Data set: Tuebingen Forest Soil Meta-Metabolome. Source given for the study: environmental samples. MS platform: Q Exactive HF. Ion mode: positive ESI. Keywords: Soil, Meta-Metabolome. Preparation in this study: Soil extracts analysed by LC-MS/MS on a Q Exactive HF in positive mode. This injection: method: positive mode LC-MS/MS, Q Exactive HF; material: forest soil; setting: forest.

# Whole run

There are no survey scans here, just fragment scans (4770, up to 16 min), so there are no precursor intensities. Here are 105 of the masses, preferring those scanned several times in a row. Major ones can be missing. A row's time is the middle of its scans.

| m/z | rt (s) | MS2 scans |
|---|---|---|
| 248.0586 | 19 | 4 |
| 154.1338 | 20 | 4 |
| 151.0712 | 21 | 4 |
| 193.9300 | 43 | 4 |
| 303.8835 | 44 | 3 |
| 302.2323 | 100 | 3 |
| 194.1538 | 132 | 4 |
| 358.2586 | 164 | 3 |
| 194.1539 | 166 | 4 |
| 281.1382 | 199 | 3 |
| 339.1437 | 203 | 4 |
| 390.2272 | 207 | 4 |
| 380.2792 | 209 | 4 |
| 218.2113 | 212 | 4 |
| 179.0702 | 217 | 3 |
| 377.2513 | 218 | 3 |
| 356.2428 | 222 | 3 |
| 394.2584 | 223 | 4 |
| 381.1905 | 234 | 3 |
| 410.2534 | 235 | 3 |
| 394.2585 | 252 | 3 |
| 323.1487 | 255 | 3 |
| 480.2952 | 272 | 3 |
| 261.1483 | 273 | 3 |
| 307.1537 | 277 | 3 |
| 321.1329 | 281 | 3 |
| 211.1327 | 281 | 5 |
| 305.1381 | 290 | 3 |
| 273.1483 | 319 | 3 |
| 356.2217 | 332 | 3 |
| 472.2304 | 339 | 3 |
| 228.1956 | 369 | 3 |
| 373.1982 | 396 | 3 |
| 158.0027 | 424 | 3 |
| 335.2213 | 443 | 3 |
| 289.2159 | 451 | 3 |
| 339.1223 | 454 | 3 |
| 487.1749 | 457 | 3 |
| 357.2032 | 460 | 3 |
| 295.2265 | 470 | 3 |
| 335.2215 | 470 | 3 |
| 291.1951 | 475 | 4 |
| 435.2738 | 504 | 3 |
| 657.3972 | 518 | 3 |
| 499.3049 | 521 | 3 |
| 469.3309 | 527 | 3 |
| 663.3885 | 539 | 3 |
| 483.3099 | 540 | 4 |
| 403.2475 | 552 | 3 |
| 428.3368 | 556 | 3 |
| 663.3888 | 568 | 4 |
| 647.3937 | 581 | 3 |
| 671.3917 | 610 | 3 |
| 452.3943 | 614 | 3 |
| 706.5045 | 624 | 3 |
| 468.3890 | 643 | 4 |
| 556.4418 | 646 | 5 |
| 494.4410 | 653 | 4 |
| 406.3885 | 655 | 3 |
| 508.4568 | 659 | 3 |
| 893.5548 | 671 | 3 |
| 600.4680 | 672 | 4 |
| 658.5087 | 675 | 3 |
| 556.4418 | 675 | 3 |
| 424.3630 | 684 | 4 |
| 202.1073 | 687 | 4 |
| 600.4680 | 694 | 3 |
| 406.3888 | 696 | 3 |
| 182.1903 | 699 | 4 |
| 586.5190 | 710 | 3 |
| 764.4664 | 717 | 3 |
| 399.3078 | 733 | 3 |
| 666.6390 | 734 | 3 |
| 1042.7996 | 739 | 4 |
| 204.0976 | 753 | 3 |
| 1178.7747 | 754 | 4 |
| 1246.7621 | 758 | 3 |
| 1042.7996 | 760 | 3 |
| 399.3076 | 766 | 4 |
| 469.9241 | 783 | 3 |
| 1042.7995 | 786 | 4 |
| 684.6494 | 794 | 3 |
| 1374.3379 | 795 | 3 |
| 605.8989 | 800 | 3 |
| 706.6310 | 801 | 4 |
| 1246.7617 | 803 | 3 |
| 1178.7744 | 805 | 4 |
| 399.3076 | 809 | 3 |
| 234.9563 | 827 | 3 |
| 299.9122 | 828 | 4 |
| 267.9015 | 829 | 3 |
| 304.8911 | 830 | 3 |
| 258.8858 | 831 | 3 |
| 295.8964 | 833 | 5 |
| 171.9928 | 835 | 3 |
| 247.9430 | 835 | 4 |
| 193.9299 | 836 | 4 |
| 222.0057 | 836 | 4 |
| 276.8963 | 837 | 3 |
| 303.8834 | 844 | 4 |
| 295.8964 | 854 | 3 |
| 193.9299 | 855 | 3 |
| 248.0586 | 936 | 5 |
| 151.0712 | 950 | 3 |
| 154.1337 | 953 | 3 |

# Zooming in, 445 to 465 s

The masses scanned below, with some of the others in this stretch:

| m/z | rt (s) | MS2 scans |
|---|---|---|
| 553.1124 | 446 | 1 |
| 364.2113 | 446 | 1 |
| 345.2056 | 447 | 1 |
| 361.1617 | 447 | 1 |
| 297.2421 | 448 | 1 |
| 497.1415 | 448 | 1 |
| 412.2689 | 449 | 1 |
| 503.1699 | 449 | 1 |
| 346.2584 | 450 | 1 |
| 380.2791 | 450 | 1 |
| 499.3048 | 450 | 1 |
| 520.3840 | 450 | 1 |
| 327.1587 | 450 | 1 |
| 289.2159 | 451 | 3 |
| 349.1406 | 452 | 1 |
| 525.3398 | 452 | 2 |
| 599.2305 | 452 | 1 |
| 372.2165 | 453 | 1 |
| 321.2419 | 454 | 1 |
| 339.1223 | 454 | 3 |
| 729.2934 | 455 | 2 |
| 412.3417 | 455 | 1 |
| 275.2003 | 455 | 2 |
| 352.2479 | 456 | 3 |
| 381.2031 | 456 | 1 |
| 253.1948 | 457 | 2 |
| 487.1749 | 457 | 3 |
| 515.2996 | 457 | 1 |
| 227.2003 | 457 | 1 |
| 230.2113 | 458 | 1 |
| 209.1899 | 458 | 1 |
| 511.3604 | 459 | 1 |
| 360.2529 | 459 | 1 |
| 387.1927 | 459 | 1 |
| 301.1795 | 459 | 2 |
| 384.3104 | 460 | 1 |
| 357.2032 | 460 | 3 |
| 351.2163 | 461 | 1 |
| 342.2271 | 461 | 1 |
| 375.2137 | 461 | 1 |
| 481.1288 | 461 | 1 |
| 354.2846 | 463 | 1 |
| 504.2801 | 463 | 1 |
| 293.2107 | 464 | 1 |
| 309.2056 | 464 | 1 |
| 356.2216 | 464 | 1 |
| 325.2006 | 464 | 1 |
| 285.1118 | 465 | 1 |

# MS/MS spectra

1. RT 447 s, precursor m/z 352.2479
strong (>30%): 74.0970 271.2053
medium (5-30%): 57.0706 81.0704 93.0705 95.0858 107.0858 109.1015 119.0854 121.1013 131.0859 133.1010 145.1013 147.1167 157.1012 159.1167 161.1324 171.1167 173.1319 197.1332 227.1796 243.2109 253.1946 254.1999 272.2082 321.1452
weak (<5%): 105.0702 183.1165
Ion formula C20H34NO4+; adduct and structure open. (p = 1.00).
Peak formulas, by exact mass:
271.2053 C19H27O+
253.1946 C19H25+
243.2109 C18H27+
227.1796 C17H23+
183.1165 C14H15+
161.1324 C12H17+
157.1012 C12H13+
119.0854 C9H11+
109.1015 C8H13+
107.0858 C8H11+
105.0702 C8H9+
95.0858 C7H11+
93.0705 C7H9+
81.0704 C6H9+
57.0706 C4H9+

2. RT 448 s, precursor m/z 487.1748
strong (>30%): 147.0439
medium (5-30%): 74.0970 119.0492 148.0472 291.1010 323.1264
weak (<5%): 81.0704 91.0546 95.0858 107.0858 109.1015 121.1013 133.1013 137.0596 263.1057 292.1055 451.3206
Ion C29H27O7+, likely [M+H]+ of C29H26O7; structure open. (p = 0.82).
Peak formulas, by exact mass:
291.1010 C19H15O3+
147.0439 C9H7O2+
137.0596 C8H9O2+
119.0492 C8H7O+
107.0858 C8H11+
95.0858 C7H11+

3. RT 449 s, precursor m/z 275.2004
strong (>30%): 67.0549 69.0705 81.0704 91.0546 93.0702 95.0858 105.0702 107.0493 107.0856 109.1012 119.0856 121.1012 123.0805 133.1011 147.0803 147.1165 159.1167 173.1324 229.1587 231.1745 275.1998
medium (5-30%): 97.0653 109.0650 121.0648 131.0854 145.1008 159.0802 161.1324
Ion formula C18H27O2+; adduct and structure open. (p = 1.00).
Peak formulas, by exact mass:
275.1998 precursor
231.1745 C16H23O+
229.1587 C16H21O+
161.1324 C12H17+
159.0802 C11H11O+
147.0803 C10H11O+
123.0805 C8H11O+
121.0648 C8H9O+
119.0856 C9H11+
109.1012 C8H13+
109.0650 C7H9O+
107.0856 C8H11+
107.0493 C7H7O+
105.0702 C8H9+
97.0653 C6H9O+
95.0858 C7H11+
93.0702 C7H9+
91.0546 C7H7+
81.0704 C6H9+
69.0705 C5H9+
67.0549 C5H7+

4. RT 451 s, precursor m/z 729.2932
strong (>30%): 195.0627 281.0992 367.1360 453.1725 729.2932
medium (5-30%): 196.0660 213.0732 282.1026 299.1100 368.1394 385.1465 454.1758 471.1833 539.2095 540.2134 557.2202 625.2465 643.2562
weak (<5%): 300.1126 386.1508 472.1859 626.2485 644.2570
Ion C32H50NaO17+, likely [M+Na]+ of C32H50O17; structure open. (p = 0.99). Likely class: Carboxylic acids and derivatives.
Candidates for C32H50O17 [M+Na]+, with the chance of each:
CC(O)CC(=O)OC(C)CC(=O)OC(C)CC(=O)OC(C)CC(=O)OC(C)CC(=O)OC(C)CC(=O)OC(C)CC(=O)OC(C)CC(=O)O (in silico) (23%)
not listed (77%)
Peak formulas, by exact mass:
729.2932 precursor
643.2562 C28H44NaO15+
625.2465 C28H42NaO14+
557.2202 C24H38NaO13+
539.2095 C24H36NaO12+
471.1833 C20H32NaO11+
453.1725 C20H30NaO10+
385.1465 C16H26NaO9+
367.1360 C16H24NaO8+
299.1100 C12H20NaO7+
281.0992 C12H18NaO6+
213.0732 C8H14NaO5+
195.0627 C8H12NaO4+

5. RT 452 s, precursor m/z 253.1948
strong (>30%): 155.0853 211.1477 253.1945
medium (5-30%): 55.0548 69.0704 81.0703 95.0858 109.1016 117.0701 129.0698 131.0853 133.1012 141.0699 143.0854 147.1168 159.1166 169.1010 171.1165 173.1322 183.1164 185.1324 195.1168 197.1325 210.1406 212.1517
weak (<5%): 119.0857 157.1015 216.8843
Ion formula C19H25+; adduct and structure open. (p = 1.00).
Peak formulas, by exact mass:
253.1945 precursor
211.1477 C16H19+
210.1406 C16H18+•
197.1325 C15H17+
195.1168 C15H15+
185.1324 C14H17+
183.1164 C14H15+
169.1010 C13H13+
157.1015 C12H13+
155.0853 C12H11+
143.0854 C11H11+
141.0699 C11H9+
129.0698 C10H9+
119.0857 C9H11+
117.0701 C9H9+
109.1016 C8H13+
95.0858 C7H11+
81.0703 C6H9+
69.0704 C5H9+
55.0548 C4H7+

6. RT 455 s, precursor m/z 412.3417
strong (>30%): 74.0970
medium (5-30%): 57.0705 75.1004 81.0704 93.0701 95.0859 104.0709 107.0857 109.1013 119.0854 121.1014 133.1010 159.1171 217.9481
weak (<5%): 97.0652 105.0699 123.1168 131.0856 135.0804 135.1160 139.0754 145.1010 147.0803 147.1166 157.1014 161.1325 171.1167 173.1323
Ion formula C24H46NO4+; adduct and structure open. (p = 0.96).
Peak formulas, by exact mass:
157.1014 C12H13+
123.1168 C9H15+
119.0854 C9H11+
109.1013 C8H13+
107.0857 C8H11+
105.0699 C8H9+
95.0859 C7H11+
93.0701 C7H9+
81.0704 C6H9+
57.0705 C4H9+

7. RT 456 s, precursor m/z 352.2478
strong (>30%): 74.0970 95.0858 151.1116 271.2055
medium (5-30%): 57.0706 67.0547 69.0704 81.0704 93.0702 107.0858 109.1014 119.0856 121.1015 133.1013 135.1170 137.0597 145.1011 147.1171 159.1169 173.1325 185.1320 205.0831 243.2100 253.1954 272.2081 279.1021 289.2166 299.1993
Ion formula C20H34NO4+; adduct and structure open. (p = 1.00).
Peak formulas, by exact mass:
289.2166 C19H29O2+
271.2055 C19H27O+
253.1954 C19H25+
243.2100 C18H27+
185.1320 C14H17+
151.1116 C10H15O+
137.0597 C8H9O2+
119.0856 C9H11+
109.1014 C8H13+
107.0858 C8H11+
95.0858 C7H11+
93.0702 C7H9+
81.0704 C6H9+
69.0704 C5H9+
67.0547 C5H7+
57.0706 C4H9+

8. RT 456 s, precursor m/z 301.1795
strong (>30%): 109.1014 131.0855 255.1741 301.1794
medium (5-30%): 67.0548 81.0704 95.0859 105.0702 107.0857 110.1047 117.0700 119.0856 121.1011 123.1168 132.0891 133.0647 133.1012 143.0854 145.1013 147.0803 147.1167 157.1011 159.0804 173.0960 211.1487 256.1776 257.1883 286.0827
Ion formula C19H25O3+; adduct and structure open. (p = 1.00). Likely class: Prenol lipids.
Peak formulas, by exact mass:
301.1794 precursor
255.1741 C18H23O+
211.1487 C16H19+
173.0960 C12H13O+
159.0804 C11H11O+
157.1011 C12H13+
147.0803 C10H11O+
143.0854 C11H11+
133.0647 C9H9O+
123.1168 C9H15+
119.0856 C9H11+
117.0700 C9H9+
109.1014 C8H13+
107.0857 C8H11+
105.0702 C8H9+
95.0859 C7H11+
81.0704 C6H9+
67.0548 C5H7+

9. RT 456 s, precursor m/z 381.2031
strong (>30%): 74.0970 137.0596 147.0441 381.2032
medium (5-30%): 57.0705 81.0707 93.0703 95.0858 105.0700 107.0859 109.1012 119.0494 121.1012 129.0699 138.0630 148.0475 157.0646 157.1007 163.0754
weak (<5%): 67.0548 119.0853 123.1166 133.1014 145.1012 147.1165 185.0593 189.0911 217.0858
Ion C22H30NaO4+, likely [M+Na]+ of C22H30O4; structure open. Another ion of the same compound would help confirm this. (p = 0.79).
Peak formulas, by exact mass:
381.2032 precursor
217.0858 C13H13O3+
189.0911 C12H13O2+
163.0754 C10H11O2+
157.1007 C12H13+
157.0646 C11H9O+
147.0441 C9H7O2+
137.0596 C8H9O2+
129.0699 C10H9+
119.0853 C9H11+
119.0494 C8H7O+
109.1012 C8H13+
107.0859 C8H11+
105.0700 C8H9+
95.0858 C7H11+
93.0703 C7H9+
81.0707 C6H9+
67.0548 C5H7+
57.0705 C4H9+

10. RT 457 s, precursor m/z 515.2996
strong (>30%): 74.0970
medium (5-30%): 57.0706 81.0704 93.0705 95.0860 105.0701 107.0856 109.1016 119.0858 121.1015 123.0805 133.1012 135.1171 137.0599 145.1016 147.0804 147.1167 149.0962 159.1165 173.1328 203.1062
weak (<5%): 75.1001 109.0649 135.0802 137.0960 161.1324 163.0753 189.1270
Ion formula probably C30H43O7+. Much of the strong signal is not assigned to this ion.

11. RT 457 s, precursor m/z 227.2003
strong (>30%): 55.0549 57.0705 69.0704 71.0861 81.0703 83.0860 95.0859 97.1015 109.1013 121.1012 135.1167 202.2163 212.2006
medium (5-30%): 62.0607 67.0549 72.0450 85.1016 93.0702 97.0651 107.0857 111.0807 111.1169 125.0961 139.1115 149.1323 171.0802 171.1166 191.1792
Ion formula C14H27O2+; adduct and structure open. (p = 1.00).
Peak formulas, by exact mass:
191.1792 C14H23+
149.1323 C11H17+
139.1115 C9H15O+
125.0961 C8H13O+
111.1169 C8H15+
111.0807 C7H11O+
109.1013 C8H13+
107.0857 C8H11+
97.1015 C7H13+
97.0651 C6H9O+
95.0859 C7H11+
93.0702 C7H9+
85.1016 C6H13+
83.0860 C6H11+
81.0703 C6H9+
71.0861 C5H11+
69.0704 C5H9+
67.0549 C5H7+
57.0705 C4H9+
55.0549 C4H7+

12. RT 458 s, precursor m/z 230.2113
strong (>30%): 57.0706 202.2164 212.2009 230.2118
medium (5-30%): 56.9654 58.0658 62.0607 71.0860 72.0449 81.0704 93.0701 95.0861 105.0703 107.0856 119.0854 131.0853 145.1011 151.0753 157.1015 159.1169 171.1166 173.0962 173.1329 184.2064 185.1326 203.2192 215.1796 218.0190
Ion formula C13H28NO2+; adduct and structure open. (p = 0.97).
Candidates for C13H27NO2 [M+H]+, with the chance of each:
N-(2-hydroxyethyl)undecanamide, CCCCCCCCCCC(=O)NCCO (9%)
not listed (91%)
Peak formulas, by exact mass:
230.2118 precursor
212.2009 C13H26NO+
202.2164 C12H28NO+
184.2064 C12H26N+
119.0854 C9H11+
107.0856 C8H11+
105.0703 C8H9+
95.0861 C7H11+
93.0701 C7H9+
81.0704 C6H9+
72.0449 C3H6NO+
71.0860 C5H11+
62.0607 C2H8NO+
58.0658 C3H8N+
57.0706 C4H9+

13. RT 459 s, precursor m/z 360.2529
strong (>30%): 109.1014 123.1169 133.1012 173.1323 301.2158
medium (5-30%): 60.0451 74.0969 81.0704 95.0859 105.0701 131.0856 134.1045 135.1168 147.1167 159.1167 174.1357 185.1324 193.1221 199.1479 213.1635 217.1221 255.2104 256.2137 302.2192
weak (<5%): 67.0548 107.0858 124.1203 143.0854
Ion formula C22H34NO3+; adduct and structure open. (p = 1.00). Likely class: Prenol lipids.
Peak formulas, by exact mass:
301.2158 C20H29O2+
255.2104 C19H27+
217.1221 C14H17O2+
213.1635 C16H21+
199.1479 C15H19+
193.1221 C12H17O2+
185.1324 C14H17+
143.0854 C11H11+
123.1169 C9H15+
109.1014 C8H13+
107.0858 C8H11+
105.0701 C8H9+
95.0859 C7H11+
81.0704 C6H9+
74.0969 C4H12N+
67.0548 C5H7+
60.0451 C2H6NO+

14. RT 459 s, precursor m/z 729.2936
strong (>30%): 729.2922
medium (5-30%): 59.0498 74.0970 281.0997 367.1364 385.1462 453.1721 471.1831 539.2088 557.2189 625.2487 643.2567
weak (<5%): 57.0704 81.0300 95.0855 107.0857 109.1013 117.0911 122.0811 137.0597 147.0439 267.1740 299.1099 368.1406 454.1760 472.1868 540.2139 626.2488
Ion C32H50NaO17+, likely [M+Na]+ of C32H50O17; structure open. (p = 0.87). Likely class: Carboxylic acids and derivatives. A better scan would help confirm this.
Candidates for C32H50O17 [M+Na]+, with the chance of each:
CC(O)CC(=O)OC(C)CC(=O)OC(C)CC(=O)OC(C)CC(=O)OC(C)CC(=O)OC(C)CC(=O)OC(C)CC(=O)OC(C)CC(=O)O (in silico) (19%)
not listed (81%)
Peak formulas, by exact mass:
729.2922 precursor
643.2567 C28H44NaO15+
539.2088 C24H36NaO12+
471.1831 C20H32NaO11+
453.1721 C20H30NaO10+
385.1462 C16H26NaO9+
367.1364 C16H24NaO8+
299.1099 C12H20NaO7+
281.0997 C12H18NaO6+
267.1740 C19H23O+
147.0439 C9H7O2+
137.0597 C8H9O2+
117.0911 C6H13O2+
109.1013 C8H13+
107.0857 C8H11+
95.0855 C7H11+
59.0498 C3H7O+
57.0704 C4H9+

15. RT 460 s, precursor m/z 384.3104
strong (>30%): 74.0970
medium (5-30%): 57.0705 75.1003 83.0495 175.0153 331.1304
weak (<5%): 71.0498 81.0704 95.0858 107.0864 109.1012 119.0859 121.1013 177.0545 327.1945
Ion formula probably C22H42NO4+. (p = 0.84).
Peak formulas, by exact mass:
95.0858 C7H11+
83.0495 C5H7O+
74.0970 C4H12N+
57.0705 C4H9+

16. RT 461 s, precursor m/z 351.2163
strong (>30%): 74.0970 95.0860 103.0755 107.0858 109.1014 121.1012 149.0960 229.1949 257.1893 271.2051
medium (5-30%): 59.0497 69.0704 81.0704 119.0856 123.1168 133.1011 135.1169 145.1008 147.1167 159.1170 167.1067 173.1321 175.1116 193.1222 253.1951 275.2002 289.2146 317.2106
Ion C20H31O5+, likely [M+H]+ of C20H30O5; structure open. (p = 0.91).
Peak formulas, by exact mass:
275.2002 C18H27O2+
271.2051 C19H27O+
257.1893 C18H25O+
253.1951 C19H25+
229.1949 C17H25+
193.1222 C12H17O2+
175.1116 C12H15O+
167.1067 C10H15O2+
123.1168 C9H15+
119.0856 C9H11+
109.1014 C8H13+
107.0858 C8H11+
103.0755 C5H11O2+
95.0860 C7H11+
81.0704 C6H9+
69.0704 C5H9+
59.0497 C3H7O+

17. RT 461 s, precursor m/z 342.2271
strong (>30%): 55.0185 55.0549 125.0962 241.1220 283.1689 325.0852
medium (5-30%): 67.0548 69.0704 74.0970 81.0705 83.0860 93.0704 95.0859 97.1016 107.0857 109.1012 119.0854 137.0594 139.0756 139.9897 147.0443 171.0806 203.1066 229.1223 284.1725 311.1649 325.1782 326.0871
Ion formula C18H32NO5+; adduct and structure open. (p = 0.94).
Peak formulas, by exact mass:
229.1223 C15H17O2+
171.0806 C12H11O+
147.0443 C9H7O2+
139.0756 C8H11O2+
137.0594 C8H9O2+
125.0962 C8H13O+
119.0854 C9H11+
109.1012 C8H13+
107.0857 C8H11+
97.1016 C7H13+
95.0859 C7H11+
93.0704 C7H9+
83.0860 C6H11+
81.0705 C6H9+
69.0704 C5H9+
67.0548 C5H7+
55.0549 C4H7+
55.0185 C3H3O+

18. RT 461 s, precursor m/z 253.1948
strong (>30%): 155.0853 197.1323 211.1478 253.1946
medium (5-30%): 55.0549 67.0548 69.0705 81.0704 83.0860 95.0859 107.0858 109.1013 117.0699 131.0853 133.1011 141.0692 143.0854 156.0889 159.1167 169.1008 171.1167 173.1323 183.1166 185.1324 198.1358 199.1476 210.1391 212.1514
Ion formula C19H25+; adduct and structure open. (p = 1.00).
Peak formulas, by exact mass:
253.1946 precursor
211.1478 C16H19+
199.1476 C15H19+
197.1323 C15H17+
185.1324 C14H17+
183.1166 C14H15+
169.1008 C13H13+
155.0853 C12H11+
143.0854 C11H11+
141.0692 C11H9+
117.0699 C9H9+
109.1013 C8H13+
107.0858 C8H11+
95.0859 C7H11+
83.0860 C6H11+
81.0704 C6H9+
69.0705 C5H9+
67.0548 C5H7+
55.0549 C4H7+

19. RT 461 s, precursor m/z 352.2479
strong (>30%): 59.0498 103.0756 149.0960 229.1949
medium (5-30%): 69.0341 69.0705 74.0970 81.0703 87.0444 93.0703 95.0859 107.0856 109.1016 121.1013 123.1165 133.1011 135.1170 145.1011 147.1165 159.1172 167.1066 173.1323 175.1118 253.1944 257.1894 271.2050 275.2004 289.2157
Ion C20H34NO4+, likely [M+NH4]+ of C20H30O4; structure open. (p = 0.99).
Candidates for C20H30O4 [M+NH4]+, with the chance of each:
COC(=O)C1(C)CCCC2(C)C3CCC4CC3(CCC12)CC(=O)O4 (7%)
Agathic acid, C=C1CCC2C(C)(C(=O)O)CCCC2(C)C1CCC(C)=CC(=O)O (6%)
CC1(O)C(=O)C23CCC4C(C)(C(=O)O)CCCC4(C)C2CCC1C3 (4%)
CC(C)C1(O)C=C2C(=O)CC3C(C)(C(=O)O)CCCC3(C)C2CC1 (4%)
not listed (79%)
Peak formulas, by exact mass:
289.2157 C19H29O2+
275.2004 C18H27O2+
271.2050 C19H27O+
257.1894 C18H25O+
253.1944 C19H25+
229.1949 C17H25+
175.1118 C12H15O+
167.1066 C10H15O2+
123.1165 C9H15+
109.1016 C8H13+
107.0856 C8H11+
103.0756 C5H11O2+
95.0859 C7H11+
93.0703 C7H9+
87.0444 C4H7O2+
81.0703 C6H9+
69.0705 C5H9+
69.0341 C4H5O+
59.0498 C3H7O+

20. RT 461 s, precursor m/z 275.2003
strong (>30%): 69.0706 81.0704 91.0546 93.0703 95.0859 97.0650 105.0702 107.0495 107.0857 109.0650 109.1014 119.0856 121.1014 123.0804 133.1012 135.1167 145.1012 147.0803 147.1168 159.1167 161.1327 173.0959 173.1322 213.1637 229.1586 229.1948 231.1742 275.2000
Ion formula C18H27O2+; adduct and structure open. (p = 1.00).
Peak formulas, by exact mass:
275.2000 precursor
231.1742 C16H23O+
229.1948 C17H25+
229.1586 C16H21O+
213.1637 C16H21+
173.0959 C12H13O+
161.1327 C12H17+
147.0803 C10H11O+
123.0804 C8H11O+
119.0856 C9H11+
109.1014 C8H13+
109.0650 C7H9O+
107.0857 C8H11+
107.0495 C7H7O+
105.0702 C8H9+
97.0650 C6H9O+
95.0859 C7H11+
93.0703 C7H9+
91.0546 C7H7+
81.0704 C6H9+
69.0706 C5H9+

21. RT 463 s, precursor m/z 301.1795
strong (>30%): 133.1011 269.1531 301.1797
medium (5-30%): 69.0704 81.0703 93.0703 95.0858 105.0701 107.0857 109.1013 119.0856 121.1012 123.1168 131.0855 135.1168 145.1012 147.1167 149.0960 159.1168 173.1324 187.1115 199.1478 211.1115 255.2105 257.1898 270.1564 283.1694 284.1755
Ion formula C19H25O3+; adduct and structure open. (p = 0.99).
Peak formulas, by exact mass:
301.1797 precursor
283.1694 C19H23O2+
269.1531 C18H21O2+
257.1898 C18H25O+
211.1115 C15H15O+
199.1478 C15H19+
187.1115 C13H15O+
123.1168 C9H15+
119.0856 C9H11+
109.1013 C8H13+
107.0857 C8H11+
105.0701 C8H9+
95.0858 C7H11+
93.0703 C7H9+
81.0703 C6H9+
69.0704 C5H9+

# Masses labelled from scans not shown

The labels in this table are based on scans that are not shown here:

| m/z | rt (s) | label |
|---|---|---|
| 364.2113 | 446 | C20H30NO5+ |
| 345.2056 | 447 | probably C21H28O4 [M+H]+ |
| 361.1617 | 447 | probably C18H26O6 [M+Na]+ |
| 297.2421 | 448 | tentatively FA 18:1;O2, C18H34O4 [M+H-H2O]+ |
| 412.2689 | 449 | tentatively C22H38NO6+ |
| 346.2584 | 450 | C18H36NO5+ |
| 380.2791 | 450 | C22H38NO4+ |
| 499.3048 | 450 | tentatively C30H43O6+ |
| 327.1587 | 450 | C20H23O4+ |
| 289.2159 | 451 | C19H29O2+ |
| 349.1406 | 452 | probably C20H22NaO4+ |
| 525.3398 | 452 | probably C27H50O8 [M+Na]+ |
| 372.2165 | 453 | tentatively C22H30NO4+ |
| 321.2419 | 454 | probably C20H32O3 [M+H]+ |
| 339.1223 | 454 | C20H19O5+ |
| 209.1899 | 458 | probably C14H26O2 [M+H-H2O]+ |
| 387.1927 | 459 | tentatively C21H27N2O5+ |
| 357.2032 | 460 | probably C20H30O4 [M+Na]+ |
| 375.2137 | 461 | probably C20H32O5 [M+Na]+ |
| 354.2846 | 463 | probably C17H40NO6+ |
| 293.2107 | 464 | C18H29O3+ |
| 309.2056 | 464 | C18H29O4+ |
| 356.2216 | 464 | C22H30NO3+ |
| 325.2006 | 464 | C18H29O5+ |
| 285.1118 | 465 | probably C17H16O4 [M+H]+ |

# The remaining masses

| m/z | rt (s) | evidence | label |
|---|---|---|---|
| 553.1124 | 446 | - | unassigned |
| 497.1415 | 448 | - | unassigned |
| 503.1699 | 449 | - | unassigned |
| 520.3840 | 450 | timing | probably [M+NH4]+ of the molecule that gives 525.3398 (C27H50O8) |
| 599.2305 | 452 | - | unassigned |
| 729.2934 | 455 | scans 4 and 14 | probably C32H50O17 [M+Na]+ |
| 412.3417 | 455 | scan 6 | C24H46NO4+ |
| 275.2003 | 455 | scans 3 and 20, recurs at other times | C18H27O2+ (perhaps background, or a peak's tail) |
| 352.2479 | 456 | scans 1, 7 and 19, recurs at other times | probably C20H30O4 [M+NH4]+ (perhaps background, or a peak's tail) |
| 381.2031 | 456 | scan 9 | probably C22H30O4 [M+Na]+ |
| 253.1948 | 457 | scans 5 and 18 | C19H25+ |
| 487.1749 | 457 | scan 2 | probably C29H26O7 [M+H]+ |
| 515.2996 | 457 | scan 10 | tentatively C30H43O7+ (the spectrum may be mixed) |
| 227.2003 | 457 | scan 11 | C14H27O2+ |
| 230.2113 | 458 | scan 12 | C13H28NO2+ |
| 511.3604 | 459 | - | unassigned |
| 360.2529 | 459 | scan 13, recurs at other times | C22H34NO3+ (perhaps background, or a peak's tail) |
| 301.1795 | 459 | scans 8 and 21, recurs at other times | C19H25O3+ (perhaps background, or a peak's tail) |
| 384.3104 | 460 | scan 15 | tentatively C22H42NO4+ |
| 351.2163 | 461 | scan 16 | probably C20H30O5 [M+H]+ |
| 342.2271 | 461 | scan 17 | C18H32NO5+ |
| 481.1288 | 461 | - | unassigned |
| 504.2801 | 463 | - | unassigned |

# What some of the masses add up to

- At 452 s, 2 masses probably come from one molecule, C27H50O8: 525.3398 [M+Na]+ and 520.3840 [M+NH4]+.